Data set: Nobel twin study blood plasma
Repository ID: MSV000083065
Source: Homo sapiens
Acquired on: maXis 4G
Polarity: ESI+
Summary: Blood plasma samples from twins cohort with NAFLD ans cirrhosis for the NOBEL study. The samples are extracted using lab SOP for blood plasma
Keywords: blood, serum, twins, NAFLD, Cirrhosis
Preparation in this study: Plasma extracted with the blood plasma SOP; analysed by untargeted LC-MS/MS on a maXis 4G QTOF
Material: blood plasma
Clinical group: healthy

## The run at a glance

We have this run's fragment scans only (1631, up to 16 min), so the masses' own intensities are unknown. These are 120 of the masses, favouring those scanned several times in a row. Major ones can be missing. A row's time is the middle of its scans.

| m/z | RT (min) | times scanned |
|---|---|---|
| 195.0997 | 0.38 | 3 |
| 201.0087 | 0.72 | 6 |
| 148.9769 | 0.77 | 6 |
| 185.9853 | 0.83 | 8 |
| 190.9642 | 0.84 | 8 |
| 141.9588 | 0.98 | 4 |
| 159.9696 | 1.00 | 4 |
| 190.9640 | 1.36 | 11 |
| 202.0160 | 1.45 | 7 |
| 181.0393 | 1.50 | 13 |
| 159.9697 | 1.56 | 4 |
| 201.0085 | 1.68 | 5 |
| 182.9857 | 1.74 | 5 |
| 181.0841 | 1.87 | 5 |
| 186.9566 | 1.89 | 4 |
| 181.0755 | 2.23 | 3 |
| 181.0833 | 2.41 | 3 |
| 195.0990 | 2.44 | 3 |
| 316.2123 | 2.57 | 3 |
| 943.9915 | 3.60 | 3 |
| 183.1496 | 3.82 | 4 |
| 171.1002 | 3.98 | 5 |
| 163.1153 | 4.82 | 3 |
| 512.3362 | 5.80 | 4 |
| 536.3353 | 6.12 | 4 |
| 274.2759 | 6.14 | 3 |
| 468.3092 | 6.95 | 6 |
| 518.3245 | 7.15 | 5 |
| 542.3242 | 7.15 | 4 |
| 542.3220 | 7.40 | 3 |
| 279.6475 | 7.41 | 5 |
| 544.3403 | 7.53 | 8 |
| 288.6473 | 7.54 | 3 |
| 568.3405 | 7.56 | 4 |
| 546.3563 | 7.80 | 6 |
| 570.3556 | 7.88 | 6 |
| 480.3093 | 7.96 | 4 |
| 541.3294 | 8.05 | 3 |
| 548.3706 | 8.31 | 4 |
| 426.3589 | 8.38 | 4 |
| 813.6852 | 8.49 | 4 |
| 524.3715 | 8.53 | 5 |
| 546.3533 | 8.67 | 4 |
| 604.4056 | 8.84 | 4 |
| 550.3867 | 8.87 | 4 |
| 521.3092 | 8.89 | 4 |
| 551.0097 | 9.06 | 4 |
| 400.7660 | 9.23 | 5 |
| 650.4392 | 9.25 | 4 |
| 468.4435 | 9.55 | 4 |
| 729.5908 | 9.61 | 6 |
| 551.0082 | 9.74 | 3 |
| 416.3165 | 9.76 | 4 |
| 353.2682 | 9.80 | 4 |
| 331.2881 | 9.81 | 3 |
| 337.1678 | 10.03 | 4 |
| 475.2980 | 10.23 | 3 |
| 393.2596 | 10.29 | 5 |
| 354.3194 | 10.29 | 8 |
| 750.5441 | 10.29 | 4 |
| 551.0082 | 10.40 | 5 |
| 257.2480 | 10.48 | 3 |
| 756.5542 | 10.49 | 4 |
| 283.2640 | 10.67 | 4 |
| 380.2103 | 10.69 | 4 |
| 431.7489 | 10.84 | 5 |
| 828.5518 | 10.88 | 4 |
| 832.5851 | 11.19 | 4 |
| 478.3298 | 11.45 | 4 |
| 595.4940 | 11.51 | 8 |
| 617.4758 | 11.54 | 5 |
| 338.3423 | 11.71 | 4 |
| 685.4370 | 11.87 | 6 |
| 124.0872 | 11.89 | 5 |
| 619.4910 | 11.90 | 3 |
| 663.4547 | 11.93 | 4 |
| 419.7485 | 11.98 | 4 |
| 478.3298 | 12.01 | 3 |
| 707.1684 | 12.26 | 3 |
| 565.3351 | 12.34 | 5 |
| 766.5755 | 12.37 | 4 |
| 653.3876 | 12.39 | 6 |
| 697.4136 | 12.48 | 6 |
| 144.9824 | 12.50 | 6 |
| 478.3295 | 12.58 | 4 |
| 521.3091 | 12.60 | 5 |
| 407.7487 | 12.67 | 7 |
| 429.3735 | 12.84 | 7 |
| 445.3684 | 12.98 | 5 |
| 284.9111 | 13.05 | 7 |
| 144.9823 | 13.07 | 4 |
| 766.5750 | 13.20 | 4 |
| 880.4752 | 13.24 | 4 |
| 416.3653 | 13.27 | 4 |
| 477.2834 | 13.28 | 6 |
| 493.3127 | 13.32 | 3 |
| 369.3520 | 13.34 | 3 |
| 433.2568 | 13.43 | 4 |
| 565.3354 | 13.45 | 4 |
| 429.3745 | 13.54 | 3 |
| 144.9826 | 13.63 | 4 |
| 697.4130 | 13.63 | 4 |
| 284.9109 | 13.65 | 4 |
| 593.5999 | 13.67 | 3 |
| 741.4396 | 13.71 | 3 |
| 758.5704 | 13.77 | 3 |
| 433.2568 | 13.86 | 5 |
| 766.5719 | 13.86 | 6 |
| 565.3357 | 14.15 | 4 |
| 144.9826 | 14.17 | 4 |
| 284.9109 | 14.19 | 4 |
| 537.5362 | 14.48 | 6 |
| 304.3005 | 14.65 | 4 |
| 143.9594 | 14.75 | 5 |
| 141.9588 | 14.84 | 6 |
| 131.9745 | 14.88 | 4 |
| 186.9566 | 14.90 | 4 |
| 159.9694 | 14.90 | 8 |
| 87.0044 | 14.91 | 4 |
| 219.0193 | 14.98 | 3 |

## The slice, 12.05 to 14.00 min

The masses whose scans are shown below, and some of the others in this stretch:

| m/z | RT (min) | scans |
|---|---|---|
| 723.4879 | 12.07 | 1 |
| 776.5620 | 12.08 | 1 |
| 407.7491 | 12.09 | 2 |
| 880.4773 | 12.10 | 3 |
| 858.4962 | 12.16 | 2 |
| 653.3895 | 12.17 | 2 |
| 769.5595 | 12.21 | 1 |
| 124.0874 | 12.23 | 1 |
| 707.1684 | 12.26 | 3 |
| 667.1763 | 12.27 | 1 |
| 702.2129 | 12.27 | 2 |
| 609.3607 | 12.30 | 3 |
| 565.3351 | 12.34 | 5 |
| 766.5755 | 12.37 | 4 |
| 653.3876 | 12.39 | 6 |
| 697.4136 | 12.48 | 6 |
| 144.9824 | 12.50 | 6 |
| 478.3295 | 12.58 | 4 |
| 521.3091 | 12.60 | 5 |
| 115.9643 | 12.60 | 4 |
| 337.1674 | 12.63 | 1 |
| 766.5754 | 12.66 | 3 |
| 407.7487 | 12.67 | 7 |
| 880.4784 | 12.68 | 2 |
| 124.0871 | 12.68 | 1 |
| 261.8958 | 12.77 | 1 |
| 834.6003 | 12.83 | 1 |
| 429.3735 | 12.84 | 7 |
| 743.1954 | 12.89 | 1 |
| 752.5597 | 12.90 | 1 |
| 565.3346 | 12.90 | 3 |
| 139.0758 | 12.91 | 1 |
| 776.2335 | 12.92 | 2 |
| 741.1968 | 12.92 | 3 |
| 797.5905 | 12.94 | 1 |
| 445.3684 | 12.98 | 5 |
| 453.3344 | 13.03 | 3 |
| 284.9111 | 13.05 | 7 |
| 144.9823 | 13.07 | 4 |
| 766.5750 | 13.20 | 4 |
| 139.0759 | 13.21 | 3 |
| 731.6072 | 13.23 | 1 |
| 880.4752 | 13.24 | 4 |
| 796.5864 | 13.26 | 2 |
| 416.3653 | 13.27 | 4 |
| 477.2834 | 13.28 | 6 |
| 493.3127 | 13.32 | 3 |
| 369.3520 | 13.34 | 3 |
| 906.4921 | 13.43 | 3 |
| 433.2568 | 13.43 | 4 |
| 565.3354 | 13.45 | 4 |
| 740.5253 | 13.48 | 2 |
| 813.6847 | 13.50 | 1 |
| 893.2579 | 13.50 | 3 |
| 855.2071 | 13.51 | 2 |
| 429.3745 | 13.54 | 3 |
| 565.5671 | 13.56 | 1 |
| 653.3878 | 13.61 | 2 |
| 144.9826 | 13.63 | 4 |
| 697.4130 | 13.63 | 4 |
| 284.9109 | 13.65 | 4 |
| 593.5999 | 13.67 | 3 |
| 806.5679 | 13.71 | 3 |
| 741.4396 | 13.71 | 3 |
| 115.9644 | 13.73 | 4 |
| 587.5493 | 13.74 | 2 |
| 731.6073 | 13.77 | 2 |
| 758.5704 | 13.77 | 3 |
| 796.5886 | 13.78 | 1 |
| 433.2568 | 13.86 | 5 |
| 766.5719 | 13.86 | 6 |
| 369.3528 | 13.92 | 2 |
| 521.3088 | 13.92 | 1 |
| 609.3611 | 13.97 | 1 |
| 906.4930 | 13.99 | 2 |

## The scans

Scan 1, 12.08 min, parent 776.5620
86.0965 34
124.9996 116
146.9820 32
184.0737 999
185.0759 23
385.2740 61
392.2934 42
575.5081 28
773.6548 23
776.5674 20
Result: C45H79NO7P+; most likely C45H78NO7P as [M+H]+. No structure assigned.
Annotated peaks: 124.9996 C2H6O4P+ | 184.0737 C5H15NO4P+ | 385.2740 C25H37O3+ | 776.5674 C45H79NO7P+ precursor

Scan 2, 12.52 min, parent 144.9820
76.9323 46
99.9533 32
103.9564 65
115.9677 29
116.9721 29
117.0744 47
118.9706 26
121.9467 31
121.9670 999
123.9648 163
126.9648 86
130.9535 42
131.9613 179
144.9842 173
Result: Likely inorganic or metal-containing ion.

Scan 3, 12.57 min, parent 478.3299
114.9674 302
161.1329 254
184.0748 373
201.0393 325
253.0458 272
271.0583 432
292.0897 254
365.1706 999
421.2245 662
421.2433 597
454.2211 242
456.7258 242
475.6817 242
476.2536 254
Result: Best ion formula, uncertain: C24H49NO6P+. A better scan would help confirm this.

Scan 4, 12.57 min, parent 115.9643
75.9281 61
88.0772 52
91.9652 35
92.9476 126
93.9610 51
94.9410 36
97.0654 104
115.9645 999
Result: Likely inorganic or metal-containing ion.

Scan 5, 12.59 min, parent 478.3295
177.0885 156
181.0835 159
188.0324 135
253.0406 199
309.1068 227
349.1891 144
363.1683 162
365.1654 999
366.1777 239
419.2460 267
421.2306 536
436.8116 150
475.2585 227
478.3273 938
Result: Best ion formula, uncertain: C24H49NO6P+.

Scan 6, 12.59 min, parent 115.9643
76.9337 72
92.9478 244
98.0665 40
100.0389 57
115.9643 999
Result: Likely inorganic or metal-containing ion.

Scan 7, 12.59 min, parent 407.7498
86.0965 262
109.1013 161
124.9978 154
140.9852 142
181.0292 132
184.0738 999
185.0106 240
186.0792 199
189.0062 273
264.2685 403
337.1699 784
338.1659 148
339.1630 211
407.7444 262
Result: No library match. No formula scored well.

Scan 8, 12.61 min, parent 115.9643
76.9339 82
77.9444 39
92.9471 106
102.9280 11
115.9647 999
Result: Likely inorganic or metal-containing ion.

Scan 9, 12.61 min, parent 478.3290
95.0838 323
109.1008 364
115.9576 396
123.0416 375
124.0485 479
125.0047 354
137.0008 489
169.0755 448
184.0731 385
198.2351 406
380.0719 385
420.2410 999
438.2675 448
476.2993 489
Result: Best ion formula, uncertain: C24H49NO6P+. A better scan would help confirm this.

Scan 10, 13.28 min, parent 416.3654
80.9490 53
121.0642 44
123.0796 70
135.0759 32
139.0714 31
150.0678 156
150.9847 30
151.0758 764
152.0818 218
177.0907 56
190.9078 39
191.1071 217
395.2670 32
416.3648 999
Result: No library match. Formula candidates: C24H51NO2P+, score 0.20.

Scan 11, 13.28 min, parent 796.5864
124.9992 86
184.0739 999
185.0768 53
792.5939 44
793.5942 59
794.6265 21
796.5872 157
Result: Composition C45H83NO8P+; not identified further.
Annotated peaks: 124.9992 C2H6O4P+ | 184.0739 C5H15NO4P+ | 796.5872 C45H83NO8P+ precursor

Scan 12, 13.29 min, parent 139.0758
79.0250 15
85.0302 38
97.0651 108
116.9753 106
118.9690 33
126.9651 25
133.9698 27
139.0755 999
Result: Composition C8H11O2+; not identified further. A better scan would help confirm this.

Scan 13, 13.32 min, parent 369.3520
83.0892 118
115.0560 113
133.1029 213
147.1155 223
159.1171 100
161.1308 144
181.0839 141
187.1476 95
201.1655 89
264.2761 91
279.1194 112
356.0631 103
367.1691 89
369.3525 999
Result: Composition C27H45+; not identified further. A better scan would help confirm this.

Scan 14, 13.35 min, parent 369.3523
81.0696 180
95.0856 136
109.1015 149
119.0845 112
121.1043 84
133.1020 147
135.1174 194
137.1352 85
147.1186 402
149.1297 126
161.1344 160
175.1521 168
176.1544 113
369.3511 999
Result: Composition C27H45+; not identified further.

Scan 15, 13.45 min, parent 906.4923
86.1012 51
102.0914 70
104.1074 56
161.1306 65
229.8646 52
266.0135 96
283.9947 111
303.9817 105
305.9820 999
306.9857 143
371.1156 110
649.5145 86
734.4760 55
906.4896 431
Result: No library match. No formula scored well.

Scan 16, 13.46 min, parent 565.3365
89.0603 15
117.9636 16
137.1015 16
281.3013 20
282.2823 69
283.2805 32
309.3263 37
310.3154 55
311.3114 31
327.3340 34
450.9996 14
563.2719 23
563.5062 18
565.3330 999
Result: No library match. No formula scored well.

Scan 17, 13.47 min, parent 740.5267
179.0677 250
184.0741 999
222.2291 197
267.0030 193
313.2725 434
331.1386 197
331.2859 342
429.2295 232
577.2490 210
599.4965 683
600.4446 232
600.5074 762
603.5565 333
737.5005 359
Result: Composition C41H75NO8P+; not identified further. A better scan would help confirm this.

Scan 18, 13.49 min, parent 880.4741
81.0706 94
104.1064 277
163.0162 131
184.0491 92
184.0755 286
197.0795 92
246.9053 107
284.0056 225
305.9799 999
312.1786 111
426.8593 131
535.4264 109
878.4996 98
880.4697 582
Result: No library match. No formula scored well.

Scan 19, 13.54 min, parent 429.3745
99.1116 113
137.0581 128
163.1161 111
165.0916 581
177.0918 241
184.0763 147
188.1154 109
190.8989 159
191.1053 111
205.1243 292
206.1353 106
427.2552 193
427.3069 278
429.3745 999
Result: Composition C29H49O2+; not identified further. A better scan would help confirm this.

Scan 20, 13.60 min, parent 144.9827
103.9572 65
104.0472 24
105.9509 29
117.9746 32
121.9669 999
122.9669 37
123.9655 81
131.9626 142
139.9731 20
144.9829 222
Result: Likely inorganic or metal-containing ion.

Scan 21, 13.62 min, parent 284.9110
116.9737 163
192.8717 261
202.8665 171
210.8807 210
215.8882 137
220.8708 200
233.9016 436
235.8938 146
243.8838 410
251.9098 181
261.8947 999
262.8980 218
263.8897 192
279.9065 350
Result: Likely inorganic or metal-containing ion.

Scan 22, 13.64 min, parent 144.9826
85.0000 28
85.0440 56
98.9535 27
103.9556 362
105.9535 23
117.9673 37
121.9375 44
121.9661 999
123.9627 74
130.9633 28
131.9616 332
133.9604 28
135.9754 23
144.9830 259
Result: Likely inorganic or metal-containing ion.

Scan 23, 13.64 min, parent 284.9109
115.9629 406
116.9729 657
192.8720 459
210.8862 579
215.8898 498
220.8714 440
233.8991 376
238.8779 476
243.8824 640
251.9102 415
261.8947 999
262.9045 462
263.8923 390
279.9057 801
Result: Likely inorganic or metal-containing ion.

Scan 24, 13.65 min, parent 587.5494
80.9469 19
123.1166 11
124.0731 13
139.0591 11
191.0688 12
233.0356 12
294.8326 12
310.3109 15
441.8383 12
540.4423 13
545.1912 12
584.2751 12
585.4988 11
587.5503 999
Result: Composition C36H72N2NaO2+; not identified further. This ion alone may not settle the call.

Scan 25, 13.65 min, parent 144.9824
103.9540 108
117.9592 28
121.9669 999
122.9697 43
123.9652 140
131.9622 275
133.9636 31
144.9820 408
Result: Likely inorganic or metal-containing ion. A better scan would help confirm this.

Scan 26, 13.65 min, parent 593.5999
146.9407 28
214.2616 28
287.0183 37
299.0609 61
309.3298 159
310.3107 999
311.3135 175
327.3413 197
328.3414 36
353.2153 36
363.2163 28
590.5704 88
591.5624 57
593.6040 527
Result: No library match. Formula candidates: C38H77N2O2+, score 0.14.

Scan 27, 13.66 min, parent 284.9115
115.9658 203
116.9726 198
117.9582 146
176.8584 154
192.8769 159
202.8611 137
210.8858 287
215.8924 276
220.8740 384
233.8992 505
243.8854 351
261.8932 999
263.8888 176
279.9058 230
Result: Likely inorganic or metal-containing ion.

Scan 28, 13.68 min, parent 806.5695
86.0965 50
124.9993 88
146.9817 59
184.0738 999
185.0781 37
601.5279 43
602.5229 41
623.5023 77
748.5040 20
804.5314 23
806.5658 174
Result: C46H81NO8P+; most likely C46H80NO8P as [M+H]+. No structure assigned.
Annotated peaks: 86.0965 C5H12N+ | 124.9993 C2H6O4P+ | 184.0738 C5H15NO4P+ | 806.5658 C46H81NO8P+ precursor

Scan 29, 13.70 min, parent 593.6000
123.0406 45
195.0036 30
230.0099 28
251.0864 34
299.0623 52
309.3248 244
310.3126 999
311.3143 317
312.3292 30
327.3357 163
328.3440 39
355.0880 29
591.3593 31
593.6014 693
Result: Composition C38H77N2O2+; not identified further. A better scan would help confirm this.

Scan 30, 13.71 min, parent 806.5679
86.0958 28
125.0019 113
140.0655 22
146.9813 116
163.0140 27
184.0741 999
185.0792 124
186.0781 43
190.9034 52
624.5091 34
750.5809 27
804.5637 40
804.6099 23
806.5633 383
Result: C46H81NO8P+; most likely C46H80NO8P as [M+H]+. No structure assigned.
Annotated peaks: 184.0741 C5H15NO4P+ | 806.5633 C46H81NO8P+ precursor

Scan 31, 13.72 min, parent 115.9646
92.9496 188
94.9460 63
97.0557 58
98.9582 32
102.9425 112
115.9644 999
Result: Likely inorganic or metal-containing ion.

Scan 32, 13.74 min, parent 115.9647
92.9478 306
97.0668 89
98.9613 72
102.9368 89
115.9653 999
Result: Likely inorganic or metal-containing ion.

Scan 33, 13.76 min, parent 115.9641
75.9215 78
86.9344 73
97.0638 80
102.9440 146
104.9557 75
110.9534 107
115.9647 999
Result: Likely inorganic or metal-containing ion.

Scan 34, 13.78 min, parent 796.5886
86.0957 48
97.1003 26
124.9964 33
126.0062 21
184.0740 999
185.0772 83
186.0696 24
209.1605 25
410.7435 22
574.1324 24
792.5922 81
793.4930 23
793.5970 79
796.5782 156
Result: Composition C45H83NO8P+; not identified further. Likely class: Glycerophospholipids.
Annotated peaks: 86.0957 C5H12N+ | 184.0740 C5H15NO4P+ | 796.5782 C45H83NO8P+ precursor

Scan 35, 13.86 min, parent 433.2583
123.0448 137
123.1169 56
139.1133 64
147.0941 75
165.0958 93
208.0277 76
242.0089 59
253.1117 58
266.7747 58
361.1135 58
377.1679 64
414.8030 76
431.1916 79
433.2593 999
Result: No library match. No formula scored well.

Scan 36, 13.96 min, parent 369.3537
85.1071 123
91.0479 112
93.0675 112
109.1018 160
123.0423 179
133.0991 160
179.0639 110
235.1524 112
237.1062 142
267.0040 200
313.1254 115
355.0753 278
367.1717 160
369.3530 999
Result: Best ion formula, uncertain: C27H45+. A better scan would help confirm this. Much of the strong signal is not assigned to this ion.

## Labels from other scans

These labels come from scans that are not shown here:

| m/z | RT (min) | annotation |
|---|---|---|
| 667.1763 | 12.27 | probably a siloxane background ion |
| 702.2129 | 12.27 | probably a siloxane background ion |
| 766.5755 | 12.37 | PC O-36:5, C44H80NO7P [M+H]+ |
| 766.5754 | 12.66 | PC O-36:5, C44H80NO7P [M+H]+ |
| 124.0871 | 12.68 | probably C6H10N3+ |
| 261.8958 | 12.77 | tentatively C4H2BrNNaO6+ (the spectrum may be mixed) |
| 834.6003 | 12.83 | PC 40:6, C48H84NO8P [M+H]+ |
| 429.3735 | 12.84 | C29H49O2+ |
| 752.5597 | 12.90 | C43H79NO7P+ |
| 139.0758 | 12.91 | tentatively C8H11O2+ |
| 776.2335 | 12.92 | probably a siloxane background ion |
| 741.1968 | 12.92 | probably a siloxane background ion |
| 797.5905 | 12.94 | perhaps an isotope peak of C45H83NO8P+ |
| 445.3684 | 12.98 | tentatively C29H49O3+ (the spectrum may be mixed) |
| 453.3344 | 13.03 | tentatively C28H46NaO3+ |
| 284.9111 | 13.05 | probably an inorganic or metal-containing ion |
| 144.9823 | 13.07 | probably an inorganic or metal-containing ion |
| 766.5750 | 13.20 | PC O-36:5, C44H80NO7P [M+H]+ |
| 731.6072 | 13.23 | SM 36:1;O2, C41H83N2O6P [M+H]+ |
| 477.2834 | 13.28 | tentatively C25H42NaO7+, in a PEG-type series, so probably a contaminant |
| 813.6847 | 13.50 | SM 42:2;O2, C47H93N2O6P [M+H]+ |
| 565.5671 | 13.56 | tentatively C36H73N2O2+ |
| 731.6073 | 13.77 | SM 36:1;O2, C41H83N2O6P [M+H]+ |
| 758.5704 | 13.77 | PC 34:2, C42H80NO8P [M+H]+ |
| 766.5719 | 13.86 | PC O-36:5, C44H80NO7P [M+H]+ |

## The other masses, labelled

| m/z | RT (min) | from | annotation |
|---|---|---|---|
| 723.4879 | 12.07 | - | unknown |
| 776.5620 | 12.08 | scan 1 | probably C45H78NO7P [M+H]+ |
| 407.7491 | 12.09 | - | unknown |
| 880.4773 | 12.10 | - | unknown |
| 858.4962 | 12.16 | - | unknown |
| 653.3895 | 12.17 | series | likely an ethoxylated polymer, one of a series with steps of C2H4O |
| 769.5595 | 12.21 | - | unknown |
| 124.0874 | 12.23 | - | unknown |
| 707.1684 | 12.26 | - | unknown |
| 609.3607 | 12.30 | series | likely an ethoxylated polymer, one of a series with steps of C2H4O |
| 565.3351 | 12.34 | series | likely an ethoxylated polymer, one of a series with steps of C2H4O |
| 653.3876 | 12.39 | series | likely an ethoxylated polymer, one of a series with steps of C2H4O |
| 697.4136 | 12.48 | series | likely an ethoxylated polymer, one of a series with steps of C2H4O |
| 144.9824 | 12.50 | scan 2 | probably an inorganic or metal-containing ion |
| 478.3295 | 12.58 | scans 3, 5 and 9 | tentatively C24H49NO6P+ |
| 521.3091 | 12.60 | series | likely an ethoxylated polymer, one of a series with steps of C2H4O |
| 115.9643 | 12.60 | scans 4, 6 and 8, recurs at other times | probably an inorganic or metal-containing ion (perhaps background, or a peak's tail) |
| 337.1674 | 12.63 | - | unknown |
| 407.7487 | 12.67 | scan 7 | unknown |
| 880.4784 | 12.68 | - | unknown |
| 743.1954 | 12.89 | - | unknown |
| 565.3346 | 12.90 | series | likely an ethoxylated polymer, one of a series with steps of C2H4O |
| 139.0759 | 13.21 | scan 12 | probably C8H11O2+ |
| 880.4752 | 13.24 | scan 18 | unknown |
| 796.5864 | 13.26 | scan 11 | C45H83NO8P+ |
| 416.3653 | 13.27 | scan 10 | unknown |
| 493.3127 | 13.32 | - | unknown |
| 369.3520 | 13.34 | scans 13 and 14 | probably C27H45+ |
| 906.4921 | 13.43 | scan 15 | unknown |
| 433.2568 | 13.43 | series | likely an ethoxylated polymer, one of a series with steps of C2H4O |
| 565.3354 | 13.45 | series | likely an ethoxylated polymer, one of a series with steps of C2H4O |
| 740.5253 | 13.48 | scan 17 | probably C41H75NO8P+ |
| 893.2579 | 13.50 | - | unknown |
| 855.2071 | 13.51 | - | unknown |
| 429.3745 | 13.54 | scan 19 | probably C29H49O2+ |
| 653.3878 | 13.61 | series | likely an ethoxylated polymer, one of a series with steps of C2H4O |
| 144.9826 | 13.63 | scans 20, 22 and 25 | probably an inorganic or metal-containing ion |
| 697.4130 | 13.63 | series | likely an ethoxylated polymer, one of a series with steps of C2H4O |
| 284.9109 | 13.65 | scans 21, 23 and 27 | probably an inorganic or metal-containing ion |
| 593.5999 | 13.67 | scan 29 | probably C38H77N2O2+ |
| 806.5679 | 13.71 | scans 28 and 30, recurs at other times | probably C46H80NO8P [M+H]+ (perhaps background, or a peak's tail) |
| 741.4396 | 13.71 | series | likely an ethoxylated polymer, one of a series with steps of C2H4O |
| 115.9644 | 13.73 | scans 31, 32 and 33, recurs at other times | probably an inorganic or metal-containing ion (perhaps background, or a peak's tail) |
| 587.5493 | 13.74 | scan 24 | probably C36H72N2NaO2+ |
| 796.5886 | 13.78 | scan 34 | C45H83NO8P+ |
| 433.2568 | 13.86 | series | likely an ethoxylated polymer, one of a series with steps of C2H4O |
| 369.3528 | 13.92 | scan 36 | tentatively C27H45+ (the spectrum may be mixed) |
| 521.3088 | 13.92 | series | likely an ethoxylated polymer, one of a series with steps of C2H4O |
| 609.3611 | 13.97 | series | likely an ethoxylated polymer, one of a series with steps of C2H4O |
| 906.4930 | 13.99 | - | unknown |